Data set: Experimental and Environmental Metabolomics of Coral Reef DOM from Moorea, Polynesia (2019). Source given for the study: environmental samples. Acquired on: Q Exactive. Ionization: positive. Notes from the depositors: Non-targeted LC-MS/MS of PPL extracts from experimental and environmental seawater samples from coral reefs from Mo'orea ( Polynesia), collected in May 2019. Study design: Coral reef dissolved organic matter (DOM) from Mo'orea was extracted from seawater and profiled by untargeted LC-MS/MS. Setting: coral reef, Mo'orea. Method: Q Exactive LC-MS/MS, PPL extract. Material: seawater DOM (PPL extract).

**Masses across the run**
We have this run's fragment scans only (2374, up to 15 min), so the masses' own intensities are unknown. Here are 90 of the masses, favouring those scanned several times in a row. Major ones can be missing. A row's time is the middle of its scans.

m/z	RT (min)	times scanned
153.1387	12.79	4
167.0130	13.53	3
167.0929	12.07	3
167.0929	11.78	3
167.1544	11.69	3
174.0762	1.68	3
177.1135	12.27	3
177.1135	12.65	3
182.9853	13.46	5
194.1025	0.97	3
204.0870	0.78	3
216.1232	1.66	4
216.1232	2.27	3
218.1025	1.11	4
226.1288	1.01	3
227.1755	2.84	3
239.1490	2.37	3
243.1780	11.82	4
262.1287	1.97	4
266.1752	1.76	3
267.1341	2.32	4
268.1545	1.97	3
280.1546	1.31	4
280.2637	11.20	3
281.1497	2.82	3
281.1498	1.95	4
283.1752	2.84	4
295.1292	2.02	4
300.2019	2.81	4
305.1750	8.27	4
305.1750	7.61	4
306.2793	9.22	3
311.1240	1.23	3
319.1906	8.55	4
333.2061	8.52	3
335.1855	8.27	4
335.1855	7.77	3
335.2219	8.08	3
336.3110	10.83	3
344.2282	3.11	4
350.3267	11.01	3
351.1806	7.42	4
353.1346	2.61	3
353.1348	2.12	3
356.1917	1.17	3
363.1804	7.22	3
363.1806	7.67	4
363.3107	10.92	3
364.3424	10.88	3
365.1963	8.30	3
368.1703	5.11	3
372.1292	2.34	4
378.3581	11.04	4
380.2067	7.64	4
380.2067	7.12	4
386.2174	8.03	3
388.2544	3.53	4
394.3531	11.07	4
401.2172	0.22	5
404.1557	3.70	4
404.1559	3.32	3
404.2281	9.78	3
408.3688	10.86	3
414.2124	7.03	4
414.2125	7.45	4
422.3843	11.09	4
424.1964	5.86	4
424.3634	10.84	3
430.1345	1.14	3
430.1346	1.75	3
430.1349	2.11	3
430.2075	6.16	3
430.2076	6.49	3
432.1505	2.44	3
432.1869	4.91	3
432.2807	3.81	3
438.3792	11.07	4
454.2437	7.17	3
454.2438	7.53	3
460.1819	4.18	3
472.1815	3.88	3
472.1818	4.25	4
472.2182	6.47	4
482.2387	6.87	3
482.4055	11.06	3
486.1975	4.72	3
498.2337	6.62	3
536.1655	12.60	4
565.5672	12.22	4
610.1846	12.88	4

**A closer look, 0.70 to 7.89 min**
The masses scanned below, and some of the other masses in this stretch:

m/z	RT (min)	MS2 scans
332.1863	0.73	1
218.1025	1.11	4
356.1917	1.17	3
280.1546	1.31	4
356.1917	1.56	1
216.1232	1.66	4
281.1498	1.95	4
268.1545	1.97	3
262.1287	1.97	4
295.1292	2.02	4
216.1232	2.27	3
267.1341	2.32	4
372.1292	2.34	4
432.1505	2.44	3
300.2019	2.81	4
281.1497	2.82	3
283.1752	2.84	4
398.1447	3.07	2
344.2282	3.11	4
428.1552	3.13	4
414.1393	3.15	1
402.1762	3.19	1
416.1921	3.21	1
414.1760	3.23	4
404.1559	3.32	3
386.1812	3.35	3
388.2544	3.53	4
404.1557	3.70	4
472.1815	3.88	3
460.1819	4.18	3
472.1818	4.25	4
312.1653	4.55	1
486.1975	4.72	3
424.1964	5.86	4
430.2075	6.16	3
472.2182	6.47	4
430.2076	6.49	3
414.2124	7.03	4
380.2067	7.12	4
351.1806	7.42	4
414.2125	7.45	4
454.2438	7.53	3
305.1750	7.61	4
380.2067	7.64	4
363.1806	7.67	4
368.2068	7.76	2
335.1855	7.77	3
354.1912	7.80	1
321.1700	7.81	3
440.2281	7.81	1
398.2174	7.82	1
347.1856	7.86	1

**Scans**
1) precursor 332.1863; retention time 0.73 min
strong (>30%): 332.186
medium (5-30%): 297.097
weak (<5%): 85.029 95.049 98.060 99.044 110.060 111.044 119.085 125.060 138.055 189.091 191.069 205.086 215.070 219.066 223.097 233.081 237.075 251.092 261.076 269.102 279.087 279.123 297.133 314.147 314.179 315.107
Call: Best ion formula, uncertain: C19H26NO4+. Another ion of the same compound would help confirm this. (p = 0.71).
Annotated peaks: 85.029 C4H5O2+; 95.049 C6H7O+; 98.060 C5H8NO+; 99.044 C5H7O2+; 110.060 C6H8NO+; 111.044 C6H7O2+; 119.085 C9H11+; 125.060 C7H9O2+; 138.055 C7H8NO2+; 189.091 C12H13O2+; 205.086 C12H13O3+; 215.070 C13H11O3+; 219.066 C12H11O4+; 223.097 C12H15O4+; 233.081 C13H13O4+ (C6H13N lost); 332.186 C19H26NO4+ (precursor)

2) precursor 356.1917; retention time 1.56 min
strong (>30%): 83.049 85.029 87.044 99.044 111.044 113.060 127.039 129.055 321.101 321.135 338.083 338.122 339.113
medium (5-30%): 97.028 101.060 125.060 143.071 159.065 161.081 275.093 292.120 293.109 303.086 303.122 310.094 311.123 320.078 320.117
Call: Ion C14H30NO9+, likely [M+NH4]+ of C14H26O9; structure open. (p = 0.90).
Annotated peaks: 83.049 C5H7O+; 85.029 C4H5O2+; 87.044 C4H7O2+; 97.028 C5H5O2+; 99.044 C5H7O2+; 101.060 C5H9O2+; 111.044 C6H7O2+; 113.060 C6H9O2+; 125.060 C7H9O2+; 127.039 C6H7O3+; 129.055 C6H9O3+; 143.071 C7H11O3+; 159.065 C7H11O4+; 161.081 C7H13O4+

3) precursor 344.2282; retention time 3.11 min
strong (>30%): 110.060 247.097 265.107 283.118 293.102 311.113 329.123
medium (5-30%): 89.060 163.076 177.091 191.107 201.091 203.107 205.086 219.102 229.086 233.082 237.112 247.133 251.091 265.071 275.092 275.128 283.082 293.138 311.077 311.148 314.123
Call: Composition C14H34NO8+; not identified further. This scan alone may not settle the call. Much of the strong signal is not assigned to this ion.

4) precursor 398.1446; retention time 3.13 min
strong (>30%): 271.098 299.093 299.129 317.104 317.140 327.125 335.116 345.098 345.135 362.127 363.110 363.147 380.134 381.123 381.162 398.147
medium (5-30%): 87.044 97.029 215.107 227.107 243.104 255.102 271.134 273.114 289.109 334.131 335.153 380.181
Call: Composition C18H24NO9+; not identified further.

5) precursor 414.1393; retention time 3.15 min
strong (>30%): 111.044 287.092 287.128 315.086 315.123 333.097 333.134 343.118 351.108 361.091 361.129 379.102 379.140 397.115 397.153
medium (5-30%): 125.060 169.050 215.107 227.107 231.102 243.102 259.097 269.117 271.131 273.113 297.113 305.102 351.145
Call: Ion C18H24NO10+, likely [M+NH4]+ of C18H20O10; structure open. (p = 0.89).
Annotated peaks: 111.044 C6H7O2+; 125.060 C7H9O2+; 169.050 C8H9O4+; 215.107 C14H15O2+; 227.107 C15H15O2+; 231.102 C14H15O3+; 243.102 C15H15O3+; 259.097 C15H15O4+; 269.117 C17H17O3+; 273.113 C16H17O4+; 287.092 C16H15O5+; 287.128 C17H19O4+; 305.102 C16H17O6+; 315.086 C17H15O6+; 333.097 C17H17O7+; 351.108 C17H19O8+ (CH5NO2 lost); 361.091 C18H17O8+ (2 H2O + NH3 lost); 379.102 C18H19O9+ (H2O + NH3 lost)

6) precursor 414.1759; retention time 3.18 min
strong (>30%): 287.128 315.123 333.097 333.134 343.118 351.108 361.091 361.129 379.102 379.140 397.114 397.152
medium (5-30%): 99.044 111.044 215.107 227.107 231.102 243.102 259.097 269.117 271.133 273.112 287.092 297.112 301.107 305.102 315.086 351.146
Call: Ion C19H28NO9+, likely [M+NH4]+ of C19H24O9; structure open. (p = 0.97).
Annotated peaks: 99.044 C5H7O2+; 111.044 C6H7O2+; 215.107 C14H15O2+; 227.107 C15H15O2+; 231.102 C14H15O3+; 269.117 C17H17O3+; 271.133 C17H19O3+; 273.112 C16H17O4+; 287.092 C16H15O5+; 287.128 C17H19O4+; 297.112 C18H17O4+; 301.107 C17H17O5+; 305.102 C16H17O6+; 315.086 C17H15O6+; 315.123 C18H19O5+; 333.097 C17H17O7+; 333.134 C18H21O6+; 343.118 C19H19O6+; 351.108 C17H19O8+; 361.129 C19H21O7+ (2 H2O + NH3 lost); 379.140 C19H23O8+ (H2O + NH3 lost)

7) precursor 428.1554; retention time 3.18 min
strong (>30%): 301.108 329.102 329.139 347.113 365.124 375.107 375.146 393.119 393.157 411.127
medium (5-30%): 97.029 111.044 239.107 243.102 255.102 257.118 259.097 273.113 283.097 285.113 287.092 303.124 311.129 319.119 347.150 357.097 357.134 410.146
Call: Ion C19H26NO10+, likely [M+NH4]+ of C19H22O10; structure open. (p = 0.90).
Annotated peaks: 97.029 C5H5O2+; 111.044 C6H7O2+; 239.107 C16H15O2+; 243.102 C15H15O3+; 255.102 C16H15O3+; 257.118 C16H17O3+; 259.097 C15H15O4+; 273.113 C16H17O4+; 283.097 C17H15O4+; 285.113 C17H17O4+; 287.092 C16H15O5+; 301.108 C17H17O5+; 303.124 C17H19O5+; 319.119 C17H19O6+; 329.102 C18H17O6+; 347.113 C18H19O7+; 357.097 C19H17O7+; 365.124 C18H21O8+ (CH5NO2 lost); 375.107 C19H19O8+ (2 H2O + NH3 lost); 393.119 C19H21O9+ (H2O + NH3 lost); 410.146 C19H24NO9+ (H2O lost)

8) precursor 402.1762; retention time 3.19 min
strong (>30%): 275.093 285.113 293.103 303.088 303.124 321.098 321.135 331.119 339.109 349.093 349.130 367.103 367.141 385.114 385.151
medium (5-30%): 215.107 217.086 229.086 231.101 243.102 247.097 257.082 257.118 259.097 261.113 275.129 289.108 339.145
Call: Ion C18H28NO9+, likely [M+NH4]+ of C18H24O9; structure open. (p = 0.98).
Annotated peaks: 215.107 C14H15O2+; 217.086 C13H13O3+; 243.102 C15H15O3+; 257.118 C16H17O3+; 259.097 C15H15O4+; 261.113 C15H17O4+; 275.093 C15H15O5+; 275.129 C16H19O4+; 285.113 C17H17O4+; 289.108 C16H17O5+; 303.088 C16H15O6+; 303.124 C17H19O5+; 321.098 C16H17O7+; 331.119 C18H19O6+; 339.109 C16H19O8+; 339.145 C17H23O7+ (CH5NO2 lost)

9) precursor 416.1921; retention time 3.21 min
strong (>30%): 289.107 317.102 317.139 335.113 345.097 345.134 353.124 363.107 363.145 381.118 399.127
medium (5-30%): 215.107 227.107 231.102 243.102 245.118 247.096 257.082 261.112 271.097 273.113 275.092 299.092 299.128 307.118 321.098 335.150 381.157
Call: Ion C19H30NO9+, likely [M+NH4]+ of C19H26O9; structure open. (p = 0.96).
Annotated peaks: 215.107 C14H15O2+; 227.107 C15H15O2+; 271.097 C16H15O4+; 273.113 C16H17O4+; 289.107 C16H17O5+; 299.092 C17H15O5+; 299.128 C18H19O4+; 307.118 C16H19O6+; 317.102 C17H17O6+; 317.139 C18H21O5+; 321.098 C16H17O7+; 335.113 C17H19O7+; 335.150 C18H23O6+; 345.134 C19H21O6+; 353.124 C17H21O8+; 363.145 C19H23O7+ (2 H2O + NH3 lost)

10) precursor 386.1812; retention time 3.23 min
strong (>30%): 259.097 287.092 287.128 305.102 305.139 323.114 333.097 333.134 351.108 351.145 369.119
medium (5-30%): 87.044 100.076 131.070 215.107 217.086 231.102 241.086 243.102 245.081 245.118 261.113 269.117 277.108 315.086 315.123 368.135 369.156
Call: Composition C18H28NO8+; not identified further. (p = 1.00).
Annotated peaks: 87.044 C4H7O2+; 131.070 C6H11O3+; 241.086 C15H13O3+; 243.102 C15H15O3+; 245.118 C15H17O3+; 259.097 C15H15O4+; 261.113 C15H17O4+; 269.117 C17H17O3+; 277.108 C15H17O5+; 287.092 C16H15O5+; 287.128 C17H19O4+; 305.102 C16H17O6+; 305.139 C17H21O5+; 315.123 C18H19O5+; 323.114 C16H19O7+; 333.134 C18H21O6+ (2 H2O + NH3 lost); 351.145 C18H23O7+ (H2O + NH3 lost)

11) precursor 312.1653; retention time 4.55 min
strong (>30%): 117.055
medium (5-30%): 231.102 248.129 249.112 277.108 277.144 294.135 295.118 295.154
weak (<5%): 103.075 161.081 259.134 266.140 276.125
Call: [M+NH4]+ of C12H22O8; a weak lead is COC(=O)COCCOCCOCCOCC(=O)OC or something close to it. (p = 0.50).
Annotated peaks: 103.075 C5H11O2+; 117.055 C5H9O3+; 161.081 C7H13O4+
Possible structures for C12H22O8 [M+NH4]+ (probability): COC(=O)COCCOCCOCCOCC(=O)OC, p=16%; O=C(O)CCOCCOCCOCCOCCC(=O)O, p=6%; something else, p=78%

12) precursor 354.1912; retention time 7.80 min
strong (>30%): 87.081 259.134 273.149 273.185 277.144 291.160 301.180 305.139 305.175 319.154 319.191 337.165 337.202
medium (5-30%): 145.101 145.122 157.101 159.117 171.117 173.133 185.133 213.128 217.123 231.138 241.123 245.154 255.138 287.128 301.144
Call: Ion C18H28NO6+, likely [M+NH4]+ of C18H24O6; structure open. (p = 0.94).
Annotated peaks: 87.081 C5H11O+; 145.101 C11H13+; 145.122 C8H17O2+; 157.101 C12H13+; 159.117 C12H15+; 171.117 C13H15+; 173.133 C13H17+; 185.133 C14H17+; 213.128 C15H17O+; 217.123 C14H17O2+; 231.138 C15H19O2+; 241.123 C16H17O2+; 245.154 C16H21O2+; 255.138 C17H19O2+; 259.134 C16H19O3+; 273.149 C17H21O3+; 277.144 C16H21O4+ (C2H7NO2 lost); 287.128 C17H19O4+; 291.160 C17H23O4+ (CH5NO2 lost); 301.144 C18H21O4+ (2 H2O + NH3 lost); 305.139 C17H21O5+; 319.154 C18H23O5+ (H2O + NH3 lost); 337.165 C18H25O6+ (NH3 lost)

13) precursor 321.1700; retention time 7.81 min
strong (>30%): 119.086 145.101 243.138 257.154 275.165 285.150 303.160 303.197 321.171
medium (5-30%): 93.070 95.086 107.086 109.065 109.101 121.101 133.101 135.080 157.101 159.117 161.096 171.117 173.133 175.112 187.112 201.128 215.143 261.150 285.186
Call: Ion C18H25O5+, likely [M+H]+ of C18H24O5; structure open. (p = 0.90).
Annotated peaks: 93.070 C7H9+; 95.086 C7H11+; 107.086 C8H11+; 109.065 C7H9O+; 109.101 C8H13+; 119.086 C9H11+; 121.101 C9H13+; 133.101 C10H13+; 135.080 C9H11O+; 145.101 C11H13+; 157.101 C12H13+; 159.117 C12H15+; 161.096 C11H13O+; 171.117 C13H15+; 173.133 C13H17+; 175.112 C12H15O+; 187.112 C13H15O+; 201.128 C14H17O+; 215.143 C15H19O+; 243.138 C16H19O2+ (C2H6O3 lost); 257.154 C17H21O2+ (CH2O2 + H2O lost); 275.165 C17H23O3+ (CH2O2 lost); 285.150 C18H21O3+ (2 H2O lost); 303.160 C18H23O4+ (H2O lost); 321.171 C18H25O5+ (precursor)

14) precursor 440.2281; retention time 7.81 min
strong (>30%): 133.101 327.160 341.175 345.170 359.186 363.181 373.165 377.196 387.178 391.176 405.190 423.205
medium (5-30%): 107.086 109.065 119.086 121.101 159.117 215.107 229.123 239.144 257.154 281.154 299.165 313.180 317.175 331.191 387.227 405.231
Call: Ion C22H34NO8+, likely [M+NH4]+ of C22H30O8; structure open. (p = 0.98).
Annotated peaks: 107.086 C8H11+; 109.065 C7H9O+; 119.086 C9H11+; 121.101 C9H13+; 133.101 C10H13+; 159.117 C12H15+; 215.107 C14H15O2+; 229.123 C15H17O2+; 239.144 C17H19O+; 257.154 C17H21O2+; 281.154 C19H21O2+; 299.165 C19H23O3+; 313.180 C20H25O3+; 317.175 C19H25O4+; 327.160 C20H23O4+; 331.191 C20H27O4+; 341.175 C21H25O4+; 345.170 C20H25O5+; 359.186 C21H27O5+; 363.181 C20H27O6+ (C2H7NO2 lost); 373.165 C21H25O6+; 377.196 C21H29O6+ (CH5NO2 lost); 391.176 C21H27O7+; 405.190 C22H29O7+ (H2O + NH3 lost)

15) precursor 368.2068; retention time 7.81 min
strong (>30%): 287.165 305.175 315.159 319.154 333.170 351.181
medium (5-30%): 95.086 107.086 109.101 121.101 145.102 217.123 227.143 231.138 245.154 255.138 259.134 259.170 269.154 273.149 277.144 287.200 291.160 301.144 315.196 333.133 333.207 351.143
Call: Ion C19H30NO6+, likely [M+NH4]+ of C19H26O6; structure open. (p = 0.97).
Annotated peaks: 95.086 C7H11+; 107.086 C8H11+; 109.101 C8H13+; 121.101 C9H13+; 145.102 C11H13+; 217.123 C14H17O2+; 227.143 C16H19O+; 231.138 C15H19O2+; 245.154 C16H21O2+; 255.138 C17H19O2+; 259.134 C16H19O3+; 259.170 C17H23O2+; 269.154 C18H21O2+; 273.149 C17H21O3+; 277.144 C16H21O4+ (C3H9NO2 lost); 287.165 C18H23O3+; 291.160 C17H23O4+ (C2H7NO2 lost); 301.144 C18H21O4+; 305.175 C18H25O4+ (CH5NO2 lost); 315.159 C19H23O4+ (2 H2O + NH3 lost); 319.154 C18H23O5+; 333.170 C19H25O5+ (H2O + NH3 lost); 351.181 C19H27O6+ (NH3 lost)

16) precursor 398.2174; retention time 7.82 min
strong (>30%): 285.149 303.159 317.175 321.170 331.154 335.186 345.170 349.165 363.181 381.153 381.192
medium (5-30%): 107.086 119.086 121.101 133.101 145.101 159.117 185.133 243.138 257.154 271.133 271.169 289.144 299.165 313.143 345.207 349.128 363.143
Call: Ion C20H32NO7+, likely [M+NH4]+ of C20H28O7; structure open. (p = 0.98).
Annotated peaks: 107.086 C8H11+; 119.086 C9H11+; 121.101 C9H13+; 133.101 C10H13+; 145.101 C11H13+; 159.117 C12H15+; 185.133 C14H17+; 257.154 C17H21O2+; 271.133 C17H19O3+; 285.149 C18H21O3+; 289.144 C17H21O4+; 299.165 C19H23O3+; 303.159 C18H23O4+; 313.143 C19H21O4+; 317.175 C19H25O4+; 321.170 C18H25O5+ (C2H7NO2 lost); 331.154 C19H23O5+; 335.186 C19H27O5+ (CH5NO2 lost); 345.170 C20H25O5+ (2 H2O + NH3 lost); 349.165 C19H25O6+; 363.181 C20H27O6+ (H2O + NH3 lost); 381.192 C20H29O7+ (NH3 lost)

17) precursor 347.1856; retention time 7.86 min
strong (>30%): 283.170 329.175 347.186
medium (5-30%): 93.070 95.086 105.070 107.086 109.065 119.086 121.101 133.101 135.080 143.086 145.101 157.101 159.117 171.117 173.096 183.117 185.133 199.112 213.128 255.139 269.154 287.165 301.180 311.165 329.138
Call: Composition C20H27O5+; not identified further. (p = 1.00).
Annotated peaks: 93.070 C7H9+; 95.086 C7H11+; 105.070 C8H9+; 107.086 C8H11+; 109.065 C7H9O+; 119.086 C9H11+; 121.101 C9H13+; 133.101 C10H13+; 135.080 C9H11O+; 143.086 C11H11+; 145.101 C11H13+; 157.101 C12H13+; 159.117 C12H15+; 171.117 C13H15+; 173.096 C12H13O+; 183.117 C14H15+; 185.133 C14H17+; 199.112 C14H15O+; 213.128 C15H17O+; 255.139 C17H19O2+ (C3H8O3 lost); 269.154 C18H21O2+ (C2H6O3 lost); 283.170 C19H23O2+ (CH2O2 + H2O lost); 287.165 C18H23O3+ (C2H4O2 lost); 301.180 C19H25O3+ (CH2O2 lost); 311.165 C20H23O3+ (2 H2O lost); 329.175 C20H25O4+ (H2O lost); 347.186 C20H27O5+ (precursor)

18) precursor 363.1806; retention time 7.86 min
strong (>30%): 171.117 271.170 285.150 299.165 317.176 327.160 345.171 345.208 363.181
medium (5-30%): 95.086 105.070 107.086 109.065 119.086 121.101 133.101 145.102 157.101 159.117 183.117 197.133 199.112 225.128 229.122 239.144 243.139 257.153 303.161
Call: Ion C20H27O6+, likely [M+H]+ of C20H26O6; structure open. (p = 0.92).
Annotated peaks: 95.086 C7H11+; 105.070 C8H9+; 107.086 C8H11+; 109.065 C7H9O+; 119.086 C9H11+; 121.101 C9H13+; 133.101 C10H13+; 145.102 C11H13+; 157.101 C12H13+; 159.117 C12H15+; 171.117 C13H15+; 183.117 C14H15+; 197.133 C15H17+; 199.112 C14H15O+; 225.128 C16H17O+; 229.122 C15H17O2+; 239.144 C17H19O+; 243.139 C16H19O2+; 257.153 C17H21O2+; 271.170 C18H23O2+ (C2H4O4 lost); 285.150 C18H21O3+ (C2H6O3 lost); 299.165 C19H23O3+ (CH2O2 + H2O lost); 317.176 C19H25O4+ (CH2O2 lost); 345.171 C20H25O5+ (H2O lost); 363.181 C20H27O6+ (precursor)

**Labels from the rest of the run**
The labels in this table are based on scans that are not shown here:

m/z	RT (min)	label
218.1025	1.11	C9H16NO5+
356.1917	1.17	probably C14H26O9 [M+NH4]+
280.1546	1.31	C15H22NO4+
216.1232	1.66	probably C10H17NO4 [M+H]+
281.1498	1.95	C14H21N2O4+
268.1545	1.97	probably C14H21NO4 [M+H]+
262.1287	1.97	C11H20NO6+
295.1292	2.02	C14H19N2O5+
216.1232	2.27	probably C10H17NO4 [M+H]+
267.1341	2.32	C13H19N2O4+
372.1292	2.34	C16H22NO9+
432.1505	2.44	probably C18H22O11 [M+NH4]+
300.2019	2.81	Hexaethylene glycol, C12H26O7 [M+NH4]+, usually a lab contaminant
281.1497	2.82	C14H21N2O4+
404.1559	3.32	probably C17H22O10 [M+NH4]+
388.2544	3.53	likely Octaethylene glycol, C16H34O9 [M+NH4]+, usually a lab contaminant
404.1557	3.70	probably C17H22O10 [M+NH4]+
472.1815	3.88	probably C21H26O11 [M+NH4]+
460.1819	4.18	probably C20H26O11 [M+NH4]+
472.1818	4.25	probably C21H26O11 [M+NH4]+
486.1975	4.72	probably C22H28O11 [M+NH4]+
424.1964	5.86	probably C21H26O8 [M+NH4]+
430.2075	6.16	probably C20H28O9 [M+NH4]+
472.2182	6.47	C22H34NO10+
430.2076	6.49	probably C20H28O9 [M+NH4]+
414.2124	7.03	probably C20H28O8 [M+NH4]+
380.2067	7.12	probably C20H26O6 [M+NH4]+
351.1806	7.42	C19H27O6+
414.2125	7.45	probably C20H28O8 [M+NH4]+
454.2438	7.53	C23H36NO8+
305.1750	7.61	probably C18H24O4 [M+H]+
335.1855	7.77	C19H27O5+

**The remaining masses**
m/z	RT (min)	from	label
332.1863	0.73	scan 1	tentatively C19H26NO4+
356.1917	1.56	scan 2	probably C14H26O9 [M+NH4]+
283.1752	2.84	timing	probably [M+H]+ of the molecule that gives 300.2019 (Hexaethylene glycol), usually a lab contaminant
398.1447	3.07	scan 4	probably C18H24NO9+
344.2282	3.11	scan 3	probably C14H34NO8+ (the spectrum may be mixed), in a PEG-type series, so probably a contaminant
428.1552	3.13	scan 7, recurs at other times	probably C19H22O10 [M+NH4]+ (perhaps background, or a peak's tail)
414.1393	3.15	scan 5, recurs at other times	probably C18H20O10 [M+NH4]+ (perhaps background, or a peak's tail)
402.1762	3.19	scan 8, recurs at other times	probably C18H24O9 [M+NH4]+ (perhaps background, or a peak's tail)
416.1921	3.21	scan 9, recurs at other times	probably C19H26O9 [M+NH4]+ (perhaps background, or a peak's tail)
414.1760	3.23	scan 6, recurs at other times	probably C19H24O9 [M+NH4]+ (perhaps background, or a peak's tail)
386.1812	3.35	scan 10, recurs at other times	C18H28NO8+ (perhaps background, or a peak's tail)
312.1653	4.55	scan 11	tentatively COC(=O)COCCOCCOCCOCC(=O)OC or an isomer, C12H22O8 [M+NH4]+, usually a lab contaminant
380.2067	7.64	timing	probably [M+NH4]+ of the molecule that gives 363.1806 (C20H26O6)
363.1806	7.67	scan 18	probably C20H26O6 [M+H]+
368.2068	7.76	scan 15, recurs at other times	probably C19H26O6 [M+NH4]+ (perhaps background, or a peak's tail)
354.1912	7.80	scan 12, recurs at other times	probably C18H24O6 [M+NH4]+ (perhaps background, or a peak's tail)
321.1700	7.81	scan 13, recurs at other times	probably C18H24O5 [M+H]+ (perhaps background, or a peak's tail)
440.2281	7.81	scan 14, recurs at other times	probably C22H30O8 [M+NH4]+ (perhaps background, or a peak's tail)
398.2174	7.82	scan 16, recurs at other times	probably C20H28O7 [M+NH4]+ (perhaps background, or a peak's tail)
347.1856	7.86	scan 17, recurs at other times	C20H27O5+ (perhaps background, or a peak's tail)

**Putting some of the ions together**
- At 2.81 min, 2 masses probably come from one molecule, Hexaethylene glycol (C12H26O7), usually a lab contaminant: 300.2019 [M+NH4]+ and 283.1752 [M+H]+.
- At 7.67 min, 2 masses probably come from one molecule, C20H26O6: 363.1806 [M+H]+ and 380.2067 [M+NH4]+.